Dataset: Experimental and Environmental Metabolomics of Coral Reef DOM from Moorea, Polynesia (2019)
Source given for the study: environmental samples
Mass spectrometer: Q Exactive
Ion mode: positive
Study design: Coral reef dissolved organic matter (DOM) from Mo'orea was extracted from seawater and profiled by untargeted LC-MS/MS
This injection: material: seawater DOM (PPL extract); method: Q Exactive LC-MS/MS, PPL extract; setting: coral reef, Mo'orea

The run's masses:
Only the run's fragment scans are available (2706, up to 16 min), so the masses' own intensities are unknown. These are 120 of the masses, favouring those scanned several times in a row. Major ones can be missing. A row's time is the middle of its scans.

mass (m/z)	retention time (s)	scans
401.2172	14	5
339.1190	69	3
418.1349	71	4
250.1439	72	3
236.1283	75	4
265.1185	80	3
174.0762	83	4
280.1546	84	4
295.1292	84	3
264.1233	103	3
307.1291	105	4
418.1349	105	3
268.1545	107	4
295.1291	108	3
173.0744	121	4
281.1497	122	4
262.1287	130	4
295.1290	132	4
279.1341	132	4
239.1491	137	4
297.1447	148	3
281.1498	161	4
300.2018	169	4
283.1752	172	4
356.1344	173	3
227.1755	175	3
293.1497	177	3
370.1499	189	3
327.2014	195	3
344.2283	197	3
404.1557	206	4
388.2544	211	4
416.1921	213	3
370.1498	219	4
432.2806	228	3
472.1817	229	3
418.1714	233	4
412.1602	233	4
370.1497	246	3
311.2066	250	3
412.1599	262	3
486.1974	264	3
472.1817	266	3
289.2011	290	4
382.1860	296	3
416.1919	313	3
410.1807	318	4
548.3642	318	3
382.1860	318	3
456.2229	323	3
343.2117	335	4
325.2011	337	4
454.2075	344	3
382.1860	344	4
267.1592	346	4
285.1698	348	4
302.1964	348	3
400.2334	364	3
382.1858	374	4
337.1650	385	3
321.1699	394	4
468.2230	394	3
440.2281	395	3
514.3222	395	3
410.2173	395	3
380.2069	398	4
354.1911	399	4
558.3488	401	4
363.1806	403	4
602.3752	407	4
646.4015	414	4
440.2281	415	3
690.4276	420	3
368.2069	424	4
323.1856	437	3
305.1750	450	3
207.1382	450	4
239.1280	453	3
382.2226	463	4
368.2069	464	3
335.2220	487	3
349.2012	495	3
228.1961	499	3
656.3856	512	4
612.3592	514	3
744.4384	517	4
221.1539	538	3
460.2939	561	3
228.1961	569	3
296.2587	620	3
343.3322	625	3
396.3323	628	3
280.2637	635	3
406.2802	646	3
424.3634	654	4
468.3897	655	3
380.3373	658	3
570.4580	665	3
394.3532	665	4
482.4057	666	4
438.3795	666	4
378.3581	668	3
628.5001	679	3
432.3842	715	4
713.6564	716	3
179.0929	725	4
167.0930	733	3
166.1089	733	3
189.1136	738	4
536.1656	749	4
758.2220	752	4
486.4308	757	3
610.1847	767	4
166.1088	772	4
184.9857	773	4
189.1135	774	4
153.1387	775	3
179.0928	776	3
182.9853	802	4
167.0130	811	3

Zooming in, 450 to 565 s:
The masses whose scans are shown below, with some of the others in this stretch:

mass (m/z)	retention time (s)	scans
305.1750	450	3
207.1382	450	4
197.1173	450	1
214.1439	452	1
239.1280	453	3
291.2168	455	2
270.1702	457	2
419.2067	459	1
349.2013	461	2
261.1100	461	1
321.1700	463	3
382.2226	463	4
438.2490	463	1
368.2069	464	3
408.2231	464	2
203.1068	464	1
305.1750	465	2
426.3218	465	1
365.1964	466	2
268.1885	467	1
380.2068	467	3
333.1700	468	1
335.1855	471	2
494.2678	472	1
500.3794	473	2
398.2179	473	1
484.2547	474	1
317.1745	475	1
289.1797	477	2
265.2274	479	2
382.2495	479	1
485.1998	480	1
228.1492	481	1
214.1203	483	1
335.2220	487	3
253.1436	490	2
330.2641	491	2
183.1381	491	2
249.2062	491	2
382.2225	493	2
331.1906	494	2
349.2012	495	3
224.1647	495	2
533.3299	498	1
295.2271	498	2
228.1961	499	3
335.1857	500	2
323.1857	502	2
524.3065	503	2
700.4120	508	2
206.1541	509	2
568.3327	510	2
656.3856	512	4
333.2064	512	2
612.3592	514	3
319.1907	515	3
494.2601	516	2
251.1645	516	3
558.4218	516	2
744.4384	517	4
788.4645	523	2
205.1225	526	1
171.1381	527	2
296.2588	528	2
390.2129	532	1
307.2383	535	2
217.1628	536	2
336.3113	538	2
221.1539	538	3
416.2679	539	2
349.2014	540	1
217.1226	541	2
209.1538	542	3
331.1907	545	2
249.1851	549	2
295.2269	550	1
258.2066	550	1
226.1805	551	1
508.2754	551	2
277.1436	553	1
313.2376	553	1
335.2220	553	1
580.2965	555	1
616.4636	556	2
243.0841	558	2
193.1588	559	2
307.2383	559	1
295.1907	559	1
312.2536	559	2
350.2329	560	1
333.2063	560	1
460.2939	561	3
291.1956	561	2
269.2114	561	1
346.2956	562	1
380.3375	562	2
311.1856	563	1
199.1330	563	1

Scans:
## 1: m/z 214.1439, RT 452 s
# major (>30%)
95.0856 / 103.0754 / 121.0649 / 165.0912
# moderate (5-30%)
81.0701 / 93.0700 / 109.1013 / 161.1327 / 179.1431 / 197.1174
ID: [M+NH4]+ of C11H16O3; best candidate, uncertain: 2-(2-methoxyethoxy)ethoxybenzene, COCCOCCOc1ccccc1.
Assigned peaks:
- 197.1174: C11H17O3+
- 165.0912: C10H13O2+
- 121.0649: C8H9O+
- 109.1013: C8H13+
- 103.0754: C5H11O2+
- 95.0856: C7H11+
- 93.0700: C7H9+
- 81.0701: C6H9+
Candidates for C11H16O3 [M+NH4]+, with the chance of each:
- 2-(2-methoxyethoxy)ethoxybenzene, COCCOCCOc1ccccc1 (57%)
- not listed (43%)

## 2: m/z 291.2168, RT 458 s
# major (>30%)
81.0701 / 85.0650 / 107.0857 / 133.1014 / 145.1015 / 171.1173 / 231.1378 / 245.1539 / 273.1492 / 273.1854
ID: Tentative composition C15H31O5+. A better scan would help confirm this.
Assigned peaks:
- 145.1015: C11H13+
- 133.1014: C10H13+
- 107.0857: C8H11+
- 85.0650: C5H9O+
- 81.0701: C6H9+

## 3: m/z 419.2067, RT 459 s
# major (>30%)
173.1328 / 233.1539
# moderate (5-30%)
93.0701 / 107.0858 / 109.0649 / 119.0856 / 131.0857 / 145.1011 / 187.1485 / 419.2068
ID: Ion C23H31O7+, likely [M+H]+ of C23H30O7; structure open.
Assigned peaks:
- 419.2068: precursor
- 233.1539: C15H21O2+
- 187.1485: C14H19+
- 173.1328: C13H17+
- 145.1011: C11H13+
- 131.0857: C10H11+
- 119.0856: C9H11+
- 109.0649: C7H9O+
- 107.0858: C8H11+
- 93.0701: C7H9+

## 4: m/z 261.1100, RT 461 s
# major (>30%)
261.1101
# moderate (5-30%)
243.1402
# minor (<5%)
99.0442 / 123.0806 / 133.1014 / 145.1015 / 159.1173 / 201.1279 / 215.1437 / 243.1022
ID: Ion C13H18NaO4+, likely [M+Na]+ of C13H18O4; structure open.
Assigned peaks:
- 261.1101: precursor
- 159.1173: C12H15+
- 145.1015: C11H13+
- 133.1014: C10H13+
- 123.0806: C8H11O+
- 99.0442: C5H7O2+

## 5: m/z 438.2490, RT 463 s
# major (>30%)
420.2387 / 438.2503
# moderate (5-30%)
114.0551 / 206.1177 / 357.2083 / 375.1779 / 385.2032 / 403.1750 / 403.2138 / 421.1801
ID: Tentative composition C23H36NO7+.
Assigned peaks:
- 438.2503: precursor
- 420.2387: C23H34NO6+
- 206.1177: C12H16NO2+
- 114.0551: C5H8NO2+

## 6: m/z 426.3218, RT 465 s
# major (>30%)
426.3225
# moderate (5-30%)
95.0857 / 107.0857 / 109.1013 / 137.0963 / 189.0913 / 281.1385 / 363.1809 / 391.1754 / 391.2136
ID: Tentative composition C24H44NO5+.
Assigned peaks:
- 426.3225: precursor
- 189.0913: C12H13O2+
- 137.0963: C9H13O+
- 109.1013: C8H13+
- 107.0857: C8H11+
- 95.0857: C7H11+

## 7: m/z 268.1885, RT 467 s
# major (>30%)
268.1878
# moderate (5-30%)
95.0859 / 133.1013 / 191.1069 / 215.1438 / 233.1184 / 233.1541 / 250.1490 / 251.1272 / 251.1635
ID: Tentative composition C13H27NNaO3+. This ion alone may not settle the call.

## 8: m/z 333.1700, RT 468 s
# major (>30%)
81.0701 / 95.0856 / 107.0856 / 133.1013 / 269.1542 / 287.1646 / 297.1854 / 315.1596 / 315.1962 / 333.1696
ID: Composition C19H25O5+; not identified further.
Assigned peaks:
- 333.1696: precursor
- 315.1596: C19H23O4+
- 287.1646: C18H23O3+
- 269.1542: C18H21O2+
- 133.1013: C10H13+
- 107.0856: C8H11+
- 95.0856: C7H11+
- 81.0701: C6H9+

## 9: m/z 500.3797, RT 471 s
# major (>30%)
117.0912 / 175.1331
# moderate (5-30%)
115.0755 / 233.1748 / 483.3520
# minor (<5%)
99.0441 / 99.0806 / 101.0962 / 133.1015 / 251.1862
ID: [M+NH4]+ of C24H50O9, probably PPG (8), CC(O)COC(C)COC(C)COC(C)COC(C)COC(C)COC(C)COC(C)CO. Class: Organooxygen compounds.
Assigned peaks:
- 483.3520: C24H51O9+
- 233.1748: C12H25O4+
- 175.1331: C9H19O3+
- 117.0912: C6H13O2+
- 115.0755: C6H11O2+
- 99.0806: C6H11O+
- 99.0441: C5H7O2+
Candidates for C24H50O9 [M+NH4]+, with the chance of each:
- PPG (8), CC(O)COC(C)COC(C)COC(C)COC(C)COC(C)COC(C)COC(C)CO (75%)
- OCCCOCCCOCCCOCCCOCCCOCCCOCCCOCCCO (5%)
- CC(O)COC(C)COC(C)COC(C)COCC(C)OCC(C)OCC(C)OCC(C)O (4%)
- not listed (16%)

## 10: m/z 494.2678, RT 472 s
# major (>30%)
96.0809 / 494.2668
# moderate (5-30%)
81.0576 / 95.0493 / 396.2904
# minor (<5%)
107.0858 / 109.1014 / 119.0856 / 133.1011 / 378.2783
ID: Mass differences fit H3PO4 to 396.2904. Tentative formulas, best first: C26H41NO6P+, score 0.78. If right, neutral C26H40NO6P, [M+H]+. Assuming C26H41NO6P+: assigned product ions: 396.2904 C26H38NO2+, 107.0858 C8H11+, 96.0809 C6H10N+, 95.0493 C6H7O+. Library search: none.

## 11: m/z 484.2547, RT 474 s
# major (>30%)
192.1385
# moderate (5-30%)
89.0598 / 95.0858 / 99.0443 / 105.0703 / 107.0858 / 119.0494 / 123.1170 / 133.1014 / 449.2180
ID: Tentative composition C24H38NO9+.
Assigned peaks:
- 449.2180: C24H33O8+
- 192.1385: C12H18NO+
- 133.1014: C10H13+
- 123.1170: C9H15+
- 119.0494: C8H7O+
- 107.0858: C8H11+
- 105.0703: C8H9+
- 99.0443: C5H7O2+
- 95.0858: C7H11+
- 89.0598: C4H9O2+

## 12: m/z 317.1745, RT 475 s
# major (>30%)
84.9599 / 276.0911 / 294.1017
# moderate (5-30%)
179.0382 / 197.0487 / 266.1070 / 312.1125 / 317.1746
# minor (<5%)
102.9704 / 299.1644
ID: Composition C19H25O4+; not identified further. May be an in-source fragment. Much of the strong signal is not assigned to this ion.

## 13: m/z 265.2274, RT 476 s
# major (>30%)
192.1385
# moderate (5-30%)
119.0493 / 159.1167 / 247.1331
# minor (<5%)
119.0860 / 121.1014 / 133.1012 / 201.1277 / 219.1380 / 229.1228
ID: Tentative composition C16H29N2O+. The call may need more than this one scan.
Assigned peaks:
- 192.1385: C12H18NO+
- 121.1014: C9H13+
- 119.0860: C9H11+
- 119.0493: C8H7O+

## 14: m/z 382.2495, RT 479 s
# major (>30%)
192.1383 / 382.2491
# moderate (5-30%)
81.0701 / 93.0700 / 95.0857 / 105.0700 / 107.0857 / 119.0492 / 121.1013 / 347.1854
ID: Small ions: 121.1013 C9H13+, 107.0857 C8H11+, 105.0700 C8H9+, 95.0857 C7H11+, 93.0700 C7H9+, 81.0701 C6H9+. No formula scored well. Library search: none.

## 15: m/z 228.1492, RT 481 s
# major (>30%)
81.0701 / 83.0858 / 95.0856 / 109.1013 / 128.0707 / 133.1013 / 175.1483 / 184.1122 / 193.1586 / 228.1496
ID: Tentative composition C14H18N3+.
Assigned peaks:
- 228.1496: precursor
- 184.1122: C13H14N+
- 133.1013: C10H13+
- 109.1013: C8H13+
- 95.0856: C7H11+
- 83.0858: C6H11+
- 81.0701: C6H9+

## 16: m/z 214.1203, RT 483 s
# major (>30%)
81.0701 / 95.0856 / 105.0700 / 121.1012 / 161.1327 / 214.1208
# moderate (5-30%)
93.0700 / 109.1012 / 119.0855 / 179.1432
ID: Tentative composition C12H17NNaO+.
Assigned peaks:
- 214.1208: precursor
- 161.1327: C12H17+
- 121.1012: C9H13+
- 119.0855: C9H11+
- 109.1012: C8H13+
- 105.0700: C8H9+
- 95.0856: C7H11+
- 93.0700: C7H9+
- 81.0701: C6H9+

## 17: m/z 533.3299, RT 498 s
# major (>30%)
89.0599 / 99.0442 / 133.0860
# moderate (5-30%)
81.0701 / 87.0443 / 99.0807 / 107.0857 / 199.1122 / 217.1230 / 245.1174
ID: Small ions: 133.0860 C6H13O3+, 107.0857 C8H11+, 99.0807 C6H11O+, 99.0442 C5H7O2+, 89.0599 C4H9O2+, 87.0443 C4H7O2+, 81.0701 C6H9+. No formula scored well. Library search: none.

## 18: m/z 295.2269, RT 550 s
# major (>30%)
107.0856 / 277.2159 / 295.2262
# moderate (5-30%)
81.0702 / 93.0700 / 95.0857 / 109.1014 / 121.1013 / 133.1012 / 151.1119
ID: Composition C18H31O3+; not identified further.
Assigned peaks:
- 295.2262: precursor
- 277.2159: C18H29O2+
- 151.1119: C10H15O+
- 133.1012: C10H13+
- 121.1013: C9H13+
- 109.1014: C8H13+
- 107.0856: C8H11+
- 95.0857: C7H11+
- 93.0700: C7H9+
- 81.0702: C6H9+

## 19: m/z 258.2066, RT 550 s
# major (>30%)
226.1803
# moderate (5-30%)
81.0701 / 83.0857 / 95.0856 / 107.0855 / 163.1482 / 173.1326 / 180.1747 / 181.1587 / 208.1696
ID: Composition C14H28NO3+; not identified further.
Assigned peaks:
- 226.1803: C13H24NO2+
- 208.1696: C13H22NO+
- 181.1587: C12H21O+
- 180.1747: C12H22N+
- 173.1326: C13H17+
- 163.1482: C12H19+
- 107.0855: C8H11+
- 95.0856: C7H11+
- 83.0857: C6H11+
- 81.0701: C6H9+

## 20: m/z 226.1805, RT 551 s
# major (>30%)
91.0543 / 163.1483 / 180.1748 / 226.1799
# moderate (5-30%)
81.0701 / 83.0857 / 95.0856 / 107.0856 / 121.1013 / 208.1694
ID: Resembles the [M+H-H2O]+ spectrum of Brassylic acid (O=C(O)CCCCCCCCCCCC(=O)O, m/z 227.1642); the precursor differs by +HN -O. That gives C13H24NO2+. Treat the relationship as a lead only.
Assigned peaks:
- 226.1799: precursor
- 208.1694: C13H22NO+
- 180.1748: C12H22N+
- 163.1483: C12H19+
- 121.1013: C9H13+
- 107.0856: C8H11+
- 95.0856: C7H11+
- 91.0543: C7H7+
- 83.0857: C6H11+
- 81.0701: C6H9+

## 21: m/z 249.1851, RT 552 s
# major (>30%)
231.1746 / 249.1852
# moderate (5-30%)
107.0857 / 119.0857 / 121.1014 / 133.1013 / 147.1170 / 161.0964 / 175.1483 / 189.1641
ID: Ion C16H25O2+, likely [M+H]+ of C16H24O2; structure open.
Assigned peaks:
- 249.1852: precursor
- 231.1746: C16H23O+
- 189.1641: C14H21+
- 175.1483: C13H19+
- 161.0964: C11H13O+
- 147.1170: C11H15+
- 133.1013: C10H13+
- 121.1014: C9H13+
- 119.0857: C9H11+
- 107.0857: C8H11+

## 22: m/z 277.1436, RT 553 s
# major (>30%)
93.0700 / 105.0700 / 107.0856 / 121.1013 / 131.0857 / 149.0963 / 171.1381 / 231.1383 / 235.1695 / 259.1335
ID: Composition C16H21O4+; not identified further.
Assigned peaks:
- 259.1335: C16H19O3+
- 231.1383: C15H19O2+
- 149.0963: C10H13O+
- 131.0857: C10H11+
- 121.1013: C9H13+
- 107.0856: C8H11+
- 105.0700: C8H9+
- 93.0700: C7H9+

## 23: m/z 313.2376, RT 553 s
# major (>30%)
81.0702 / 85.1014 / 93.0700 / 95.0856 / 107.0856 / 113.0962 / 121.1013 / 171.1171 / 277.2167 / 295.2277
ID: Composition C18H33O4+; not identified further.
Assigned peaks:
- 295.2277: C18H31O3+
- 277.2167: C18H29O2+
- 171.1171: C13H15+
- 121.1013: C9H13+
- 113.0962: C7H13O+
- 107.0856: C8H11+
- 95.0856: C7H11+
- 93.0700: C7H9+
- 85.1014: C6H13+
- 81.0702: C6H9+

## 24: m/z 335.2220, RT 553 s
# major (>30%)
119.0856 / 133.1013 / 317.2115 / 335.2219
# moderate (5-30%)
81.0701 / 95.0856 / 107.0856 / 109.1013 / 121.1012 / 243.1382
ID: Composition C20H31O4+; not identified further.
Assigned peaks:
- 335.2219: precursor
- 317.2115: C20H29O3+
- 133.1013: C10H13+
- 121.1012: C9H13+
- 119.0856: C9H11+
- 109.1013: C8H13+
- 107.0856: C8H11+
- 95.0856: C7H11+
- 81.0701: C6H9+

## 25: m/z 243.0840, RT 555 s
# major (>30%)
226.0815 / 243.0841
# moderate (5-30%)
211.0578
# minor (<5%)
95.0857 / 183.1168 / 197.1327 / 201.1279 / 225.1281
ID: Ion C15H15OS+, likely [M+H]+ of C15H14OS; structure open.
Assigned peaks:
- 243.0841: precursor
- 226.0815: C15H14S+•
- 211.0578: C14H11S+
Candidates for C15H14OS [M+H]+, with the chance of each:
- 9,9-dimethylthioxanthene 10-oxide, CC1(C)c2ccccc2S(=O)c2ccccc21 (10%)
- 2,7-dimethyl-9H-thioxanthene 10-oxide, Cc1ccc2c(c1)Cc1cc(C)ccc1S2=O (7%)
- 2-ethyl-8-methyldibenzothiophene 5-oxide, CCc1ccc2c(c1)-c1cc(C)ccc1S2=O (4%)
- 1,2-dimethyl-9H-thioxanthene 10-oxide, Cc1ccc2c(c1C)Cc1ccccc1S2=O (4%)
- not listed (75%)

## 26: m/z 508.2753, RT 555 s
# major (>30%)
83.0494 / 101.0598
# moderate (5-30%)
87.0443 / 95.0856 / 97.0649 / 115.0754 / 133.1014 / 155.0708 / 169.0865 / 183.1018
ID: Ion C23H42NO11+, likely [M+NH4]+ of C23H38O11; structure open.
Assigned peaks:
- 183.1018: C10H15O3+
- 169.0865: C9H13O3+
- 155.0708: C8H11O3+
- 133.1014: C10H13+
- 115.0754: C6H11O2+
- 101.0598: C5H9O2+
- 97.0649: C6H9O+
- 95.0856: C7H11+
- 87.0443: C4H7O2+
- 83.0494: C5H7O+

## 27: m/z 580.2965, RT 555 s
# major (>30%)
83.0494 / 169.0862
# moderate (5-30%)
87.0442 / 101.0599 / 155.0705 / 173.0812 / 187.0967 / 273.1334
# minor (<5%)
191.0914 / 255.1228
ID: Ion C26H46NO13+, likely [M+NH4]+ of C26H42O13; structure open.
Assigned peaks:
- 273.1334: C13H21O6+
- 255.1228: C13H19O5+
- 191.0914: C8H15O5+
- 187.0967: C9H15O4+
- 173.0812: C8H13O4+
- 169.0862: C9H13O3+
- 155.0705: C8H11O3+
- 101.0599: C5H9O2+
- 87.0442: C4H7O2+
- 83.0494: C5H7O+

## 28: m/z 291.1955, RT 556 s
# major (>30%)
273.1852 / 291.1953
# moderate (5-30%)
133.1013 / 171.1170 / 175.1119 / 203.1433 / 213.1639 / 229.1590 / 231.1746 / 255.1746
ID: Ion C18H27O3+, likely [M+H]+ of C18H26O3; structure open.
Assigned peaks:
- 291.1953: precursor
- 273.1852: C18H25O2+
- 255.1746: C18H23O+
- 231.1746: C16H23O+
- 229.1590: C16H21O+
- 213.1639: C16H21+
- 203.1433: C14H19O+
- 175.1119: C12H15O+
- 171.1170: C13H15+
- 133.1013: C10H13+

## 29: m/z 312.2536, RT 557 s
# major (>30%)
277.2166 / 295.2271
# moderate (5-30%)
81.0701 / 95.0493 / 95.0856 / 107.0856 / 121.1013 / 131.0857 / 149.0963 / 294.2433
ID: Composition C18H34NO3+; not identified further.
Assigned peaks:
- 295.2271: C18H31O3+
- 294.2433: C18H32NO2+
- 277.2166: C18H29O2+
- 149.0963: C10H13O+
- 131.0857: C10H11+
- 121.1013: C9H13+
- 107.0856: C8H11+
- 95.0856: C7H11+
- 95.0493: C6H7O+
- 81.0701: C6H9+

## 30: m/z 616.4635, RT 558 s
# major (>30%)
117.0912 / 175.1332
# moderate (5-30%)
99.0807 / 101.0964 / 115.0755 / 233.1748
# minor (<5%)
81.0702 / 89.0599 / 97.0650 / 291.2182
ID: PPG (10), CC(O)COC(C)COC(C)COC(C)COC(C)COC(C)COC(C)COC(C)COC(C)COC(C)CO or a close isomer (C30H62O11, [M+NH4]+).
Assigned peaks:
- 233.1748: C12H25O4+
- 175.1332: C9H19O3+
- 117.0912: C6H13O2+
- 115.0755: C6H11O2+
- 101.0964: C6H13O+
- 99.0807: C6H11O+
- 97.0650: C6H9O+
Candidates for C30H62O11 [M+NH4]+, with the chance of each:
- PPG (10), CC(O)COC(C)COC(C)COC(C)COC(C)COC(C)COC(C)COC(C)COC(C)COC(C)CO (47%)
- CC(O)COC(C)COC(C)COC(C)COC(C)COCC(C)OCC(C)OCC(C)OCC(C)OCC(C)O (10%)
- not listed (43%)

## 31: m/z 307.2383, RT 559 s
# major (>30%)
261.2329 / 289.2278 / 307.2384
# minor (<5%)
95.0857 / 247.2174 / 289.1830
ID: Composition C18H31N2O2+; not identified further.
Assigned peaks:
- 307.2384: precursor
- 289.2278: C18H29N2O+
- 261.2329: C17H29N2+

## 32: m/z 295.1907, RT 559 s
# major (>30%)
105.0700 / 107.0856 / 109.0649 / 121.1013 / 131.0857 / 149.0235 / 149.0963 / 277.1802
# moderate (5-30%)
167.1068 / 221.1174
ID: Composition C17H27O4+; not identified further.
Assigned peaks:
- 277.1802: C17H25O3+
- 221.1174: C13H17O3+
- 167.1068: C10H15O2+
- 149.0963: C10H13O+
- 149.0235: C8H5O3+
- 131.0857: C10H11+
- 121.1013: C9H13+
- 109.0649: C7H9O+
- 107.0856: C8H11+
- 105.0700: C8H9+

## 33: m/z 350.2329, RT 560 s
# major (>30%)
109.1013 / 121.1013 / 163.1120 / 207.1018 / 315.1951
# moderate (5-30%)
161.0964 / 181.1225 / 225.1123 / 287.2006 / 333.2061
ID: Ion C20H32NO4+, likely [M+NH4]+ of C20H28O4; structure open.
Assigned peaks:
- 333.2061: C20H29O4+
- 315.1951: C20H27O3+
- 287.2006: C19H27O2+
- 225.1123: C12H17O4+
- 207.1018: C12H15O3+
- 181.1225: C11H17O2+
- 163.1120: C11H15O+
- 161.0964: C11H13O+
- 121.1013: C9H13+
- 109.1013: C8H13+

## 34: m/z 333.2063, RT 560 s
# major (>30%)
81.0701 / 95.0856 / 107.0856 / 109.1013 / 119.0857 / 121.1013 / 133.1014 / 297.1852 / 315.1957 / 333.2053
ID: Elutes with scan 33, and together they fit one molecule, C20H28O4, as [M+NH4]+ there and [M+H]+ here. The ion is then C20H29O4+.
Assigned peaks:
- 333.2053: precursor
- 315.1957: C20H27O3+
- 297.1852: C20H25O2+
- 133.1014: C10H13+
- 121.1013: C9H13+
- 119.0857: C9H11+
- 109.1013: C8H13+
- 107.0856: C8H11+
- 95.0856: C7H11+
- 81.0701: C6H9+

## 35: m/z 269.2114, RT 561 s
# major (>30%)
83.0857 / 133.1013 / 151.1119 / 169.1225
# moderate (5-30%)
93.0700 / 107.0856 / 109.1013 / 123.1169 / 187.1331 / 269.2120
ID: Composition C16H29O3+; not identified further.
Assigned peaks:
- 269.2120: precursor
- 187.1331: C10H19O3+
- 169.1225: C10H17O2+
- 151.1119: C10H15O+
- 133.1013: C10H13+
- 123.1169: C9H15+
- 109.1013: C8H13+
- 107.0856: C8H11+
- 93.0700: C7H9+
- 83.0857: C6H11+

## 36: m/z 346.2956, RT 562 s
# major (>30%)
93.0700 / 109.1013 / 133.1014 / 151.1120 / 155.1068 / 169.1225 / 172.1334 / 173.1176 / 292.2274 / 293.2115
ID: Tentative composition C19H40NO4+.
Assigned peaks:
- 173.1176: C9H17O3+
- 172.1334: C9H18NO2+
- 169.1225: C10H17O2+
- 155.1068: C9H15O2+
- 151.1120: C10H15O+
- 133.1014: C10H13+
- 109.1013: C8H13+
- 93.0700: C7H9+

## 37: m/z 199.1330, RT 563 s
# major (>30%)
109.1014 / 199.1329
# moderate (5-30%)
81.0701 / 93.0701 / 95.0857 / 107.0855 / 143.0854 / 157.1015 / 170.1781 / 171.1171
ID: Composition C11H19O3+; not identified further.
Assigned peaks:
- 199.1329: precursor
- 109.1014: C8H13+
- 107.0855: C8H11+
- 95.0857: C7H11+
- 93.0701: C7H9+
- 81.0701: C6H9+

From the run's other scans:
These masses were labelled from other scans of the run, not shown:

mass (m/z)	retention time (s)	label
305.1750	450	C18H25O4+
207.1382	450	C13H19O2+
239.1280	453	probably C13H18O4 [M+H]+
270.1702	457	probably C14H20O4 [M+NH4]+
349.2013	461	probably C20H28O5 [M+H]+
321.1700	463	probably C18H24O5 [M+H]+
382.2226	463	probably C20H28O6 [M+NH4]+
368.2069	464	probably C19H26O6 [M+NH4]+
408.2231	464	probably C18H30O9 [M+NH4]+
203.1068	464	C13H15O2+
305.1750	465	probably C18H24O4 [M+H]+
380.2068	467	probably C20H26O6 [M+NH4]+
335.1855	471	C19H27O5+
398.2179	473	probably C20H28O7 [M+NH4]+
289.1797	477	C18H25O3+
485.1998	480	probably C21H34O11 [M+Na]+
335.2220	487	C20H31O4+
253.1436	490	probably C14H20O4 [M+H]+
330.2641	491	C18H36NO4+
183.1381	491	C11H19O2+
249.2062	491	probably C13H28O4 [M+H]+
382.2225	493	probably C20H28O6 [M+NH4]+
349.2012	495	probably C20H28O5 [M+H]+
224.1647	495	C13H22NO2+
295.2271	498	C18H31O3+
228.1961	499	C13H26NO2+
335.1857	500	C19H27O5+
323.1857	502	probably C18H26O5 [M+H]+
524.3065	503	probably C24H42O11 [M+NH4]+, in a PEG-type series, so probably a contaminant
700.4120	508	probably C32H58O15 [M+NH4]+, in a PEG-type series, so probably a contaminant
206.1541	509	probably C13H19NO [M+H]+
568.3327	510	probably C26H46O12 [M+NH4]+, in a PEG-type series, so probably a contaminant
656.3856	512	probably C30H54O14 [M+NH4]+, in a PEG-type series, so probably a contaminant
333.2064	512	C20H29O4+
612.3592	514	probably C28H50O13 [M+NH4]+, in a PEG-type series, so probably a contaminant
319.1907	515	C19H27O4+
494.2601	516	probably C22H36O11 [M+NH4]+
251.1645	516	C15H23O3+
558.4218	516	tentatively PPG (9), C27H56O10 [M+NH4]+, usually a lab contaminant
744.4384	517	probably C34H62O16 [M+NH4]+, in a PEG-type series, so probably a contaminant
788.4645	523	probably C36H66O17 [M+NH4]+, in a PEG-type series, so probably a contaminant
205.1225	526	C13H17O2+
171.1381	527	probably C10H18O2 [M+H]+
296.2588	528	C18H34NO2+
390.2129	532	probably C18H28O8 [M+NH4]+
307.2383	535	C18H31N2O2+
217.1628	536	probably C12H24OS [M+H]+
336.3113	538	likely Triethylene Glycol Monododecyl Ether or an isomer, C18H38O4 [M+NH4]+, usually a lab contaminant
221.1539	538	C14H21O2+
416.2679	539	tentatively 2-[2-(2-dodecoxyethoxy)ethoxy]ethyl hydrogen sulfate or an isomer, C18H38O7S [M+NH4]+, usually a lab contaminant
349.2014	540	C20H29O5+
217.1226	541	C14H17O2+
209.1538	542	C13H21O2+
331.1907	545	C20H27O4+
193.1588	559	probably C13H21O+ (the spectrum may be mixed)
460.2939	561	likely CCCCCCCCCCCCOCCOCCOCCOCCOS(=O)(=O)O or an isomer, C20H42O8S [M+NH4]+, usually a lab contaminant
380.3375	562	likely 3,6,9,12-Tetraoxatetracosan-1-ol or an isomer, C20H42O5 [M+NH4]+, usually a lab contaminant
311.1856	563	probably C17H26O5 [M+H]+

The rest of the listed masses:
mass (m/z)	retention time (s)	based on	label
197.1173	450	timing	probably [M+H]+ of the molecule that gives 214.1439 (tentatively 2-(2-methoxyethoxy)ethoxybenzene)
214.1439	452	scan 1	tentatively 2-(2-methoxyethoxy)ethoxybenzene, C11H16O3 [M+NH4]+
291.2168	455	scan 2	tentatively C15H31O5+
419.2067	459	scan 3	probably C23H30O7 [M+H]+
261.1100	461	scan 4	probably C13H18O4 [M+Na]+
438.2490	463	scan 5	tentatively C23H36NO7+
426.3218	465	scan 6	tentatively C24H44NO5+
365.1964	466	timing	probably [M+H]+ of the molecule that gives 382.2226 (C20H28O6)
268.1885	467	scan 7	tentatively C13H27NNaO3+
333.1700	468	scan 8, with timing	probably [M+H-H2O]+ of the molecule that gives 368.2069 (C19H26O6)
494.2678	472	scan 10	unknown
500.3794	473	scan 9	likely PPG (8), C24H50O9 [M+NH4]+, usually a lab contaminant
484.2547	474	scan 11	tentatively C24H38NO9+
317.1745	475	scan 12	probably C19H25O4+ (the spectrum may be mixed)
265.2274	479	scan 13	tentatively C16H29N2O+
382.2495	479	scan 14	unknown
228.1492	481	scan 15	tentatively C14H18N3+
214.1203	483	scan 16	tentatively C12H17NNaO+
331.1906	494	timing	probably [M+H-H2O]+ of the molecule that gives 349.2012 (C20H28O5)
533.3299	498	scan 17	unknown
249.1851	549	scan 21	probably C16H24O2 [M+H]+
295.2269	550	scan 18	C18H31O3+
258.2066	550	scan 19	C14H28NO3+
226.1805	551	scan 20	C13H24NO2+
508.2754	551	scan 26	probably C23H38O11 [M+NH4]+
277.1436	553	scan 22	C16H21O4+
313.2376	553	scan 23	C18H33O4+
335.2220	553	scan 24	C20H31O4+
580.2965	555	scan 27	probably C26H42O13 [M+NH4]+
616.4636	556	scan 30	PPG (10) or an isomer, C30H62O11 [M+NH4]+, usually a lab contaminant
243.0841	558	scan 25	probably C15H14OS [M+H]+
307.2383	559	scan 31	C18H31N2O2+
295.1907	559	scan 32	C17H27O4+
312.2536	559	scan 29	C18H34NO3+
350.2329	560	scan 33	probably C20H28O4 [M+NH4]+
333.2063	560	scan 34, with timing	probably [M+H]+ of the molecule that gives 350.2329 (C20H28O4)
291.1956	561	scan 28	probably C18H26O3 [M+H]+
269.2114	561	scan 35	C16H29O3+
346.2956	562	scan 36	tentatively C19H40NO4+
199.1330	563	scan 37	C11H19O3+

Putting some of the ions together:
- At 452 s, 2 masses probably come from one molecule, tentatively 2-(2-methoxyethoxy)ethoxybenzene (C11H16O3): 214.1439 [M+NH4]+ and 197.1173 [M+H]+.
- At 463 s, 2 masses probably come from one molecule, C20H28O6: 382.2226 [M+NH4]+ and 365.1964 [M+H]+.
- At 464 s, 2 masses probably come from one molecule, C19H26O6: 368.2069 [M+NH4]+ and 333.1700 [M+H-H2O]+.
- At 495 s, 2 masses probably come from one molecule, C20H28O5: 349.2012 [M+H]+ and 331.1906 [M+H-H2O]+.
- At 560 s, 2 masses probably come from one molecule, C20H28O4: 350.2329 [M+NH4]+ and 333.2063 [M+H]+.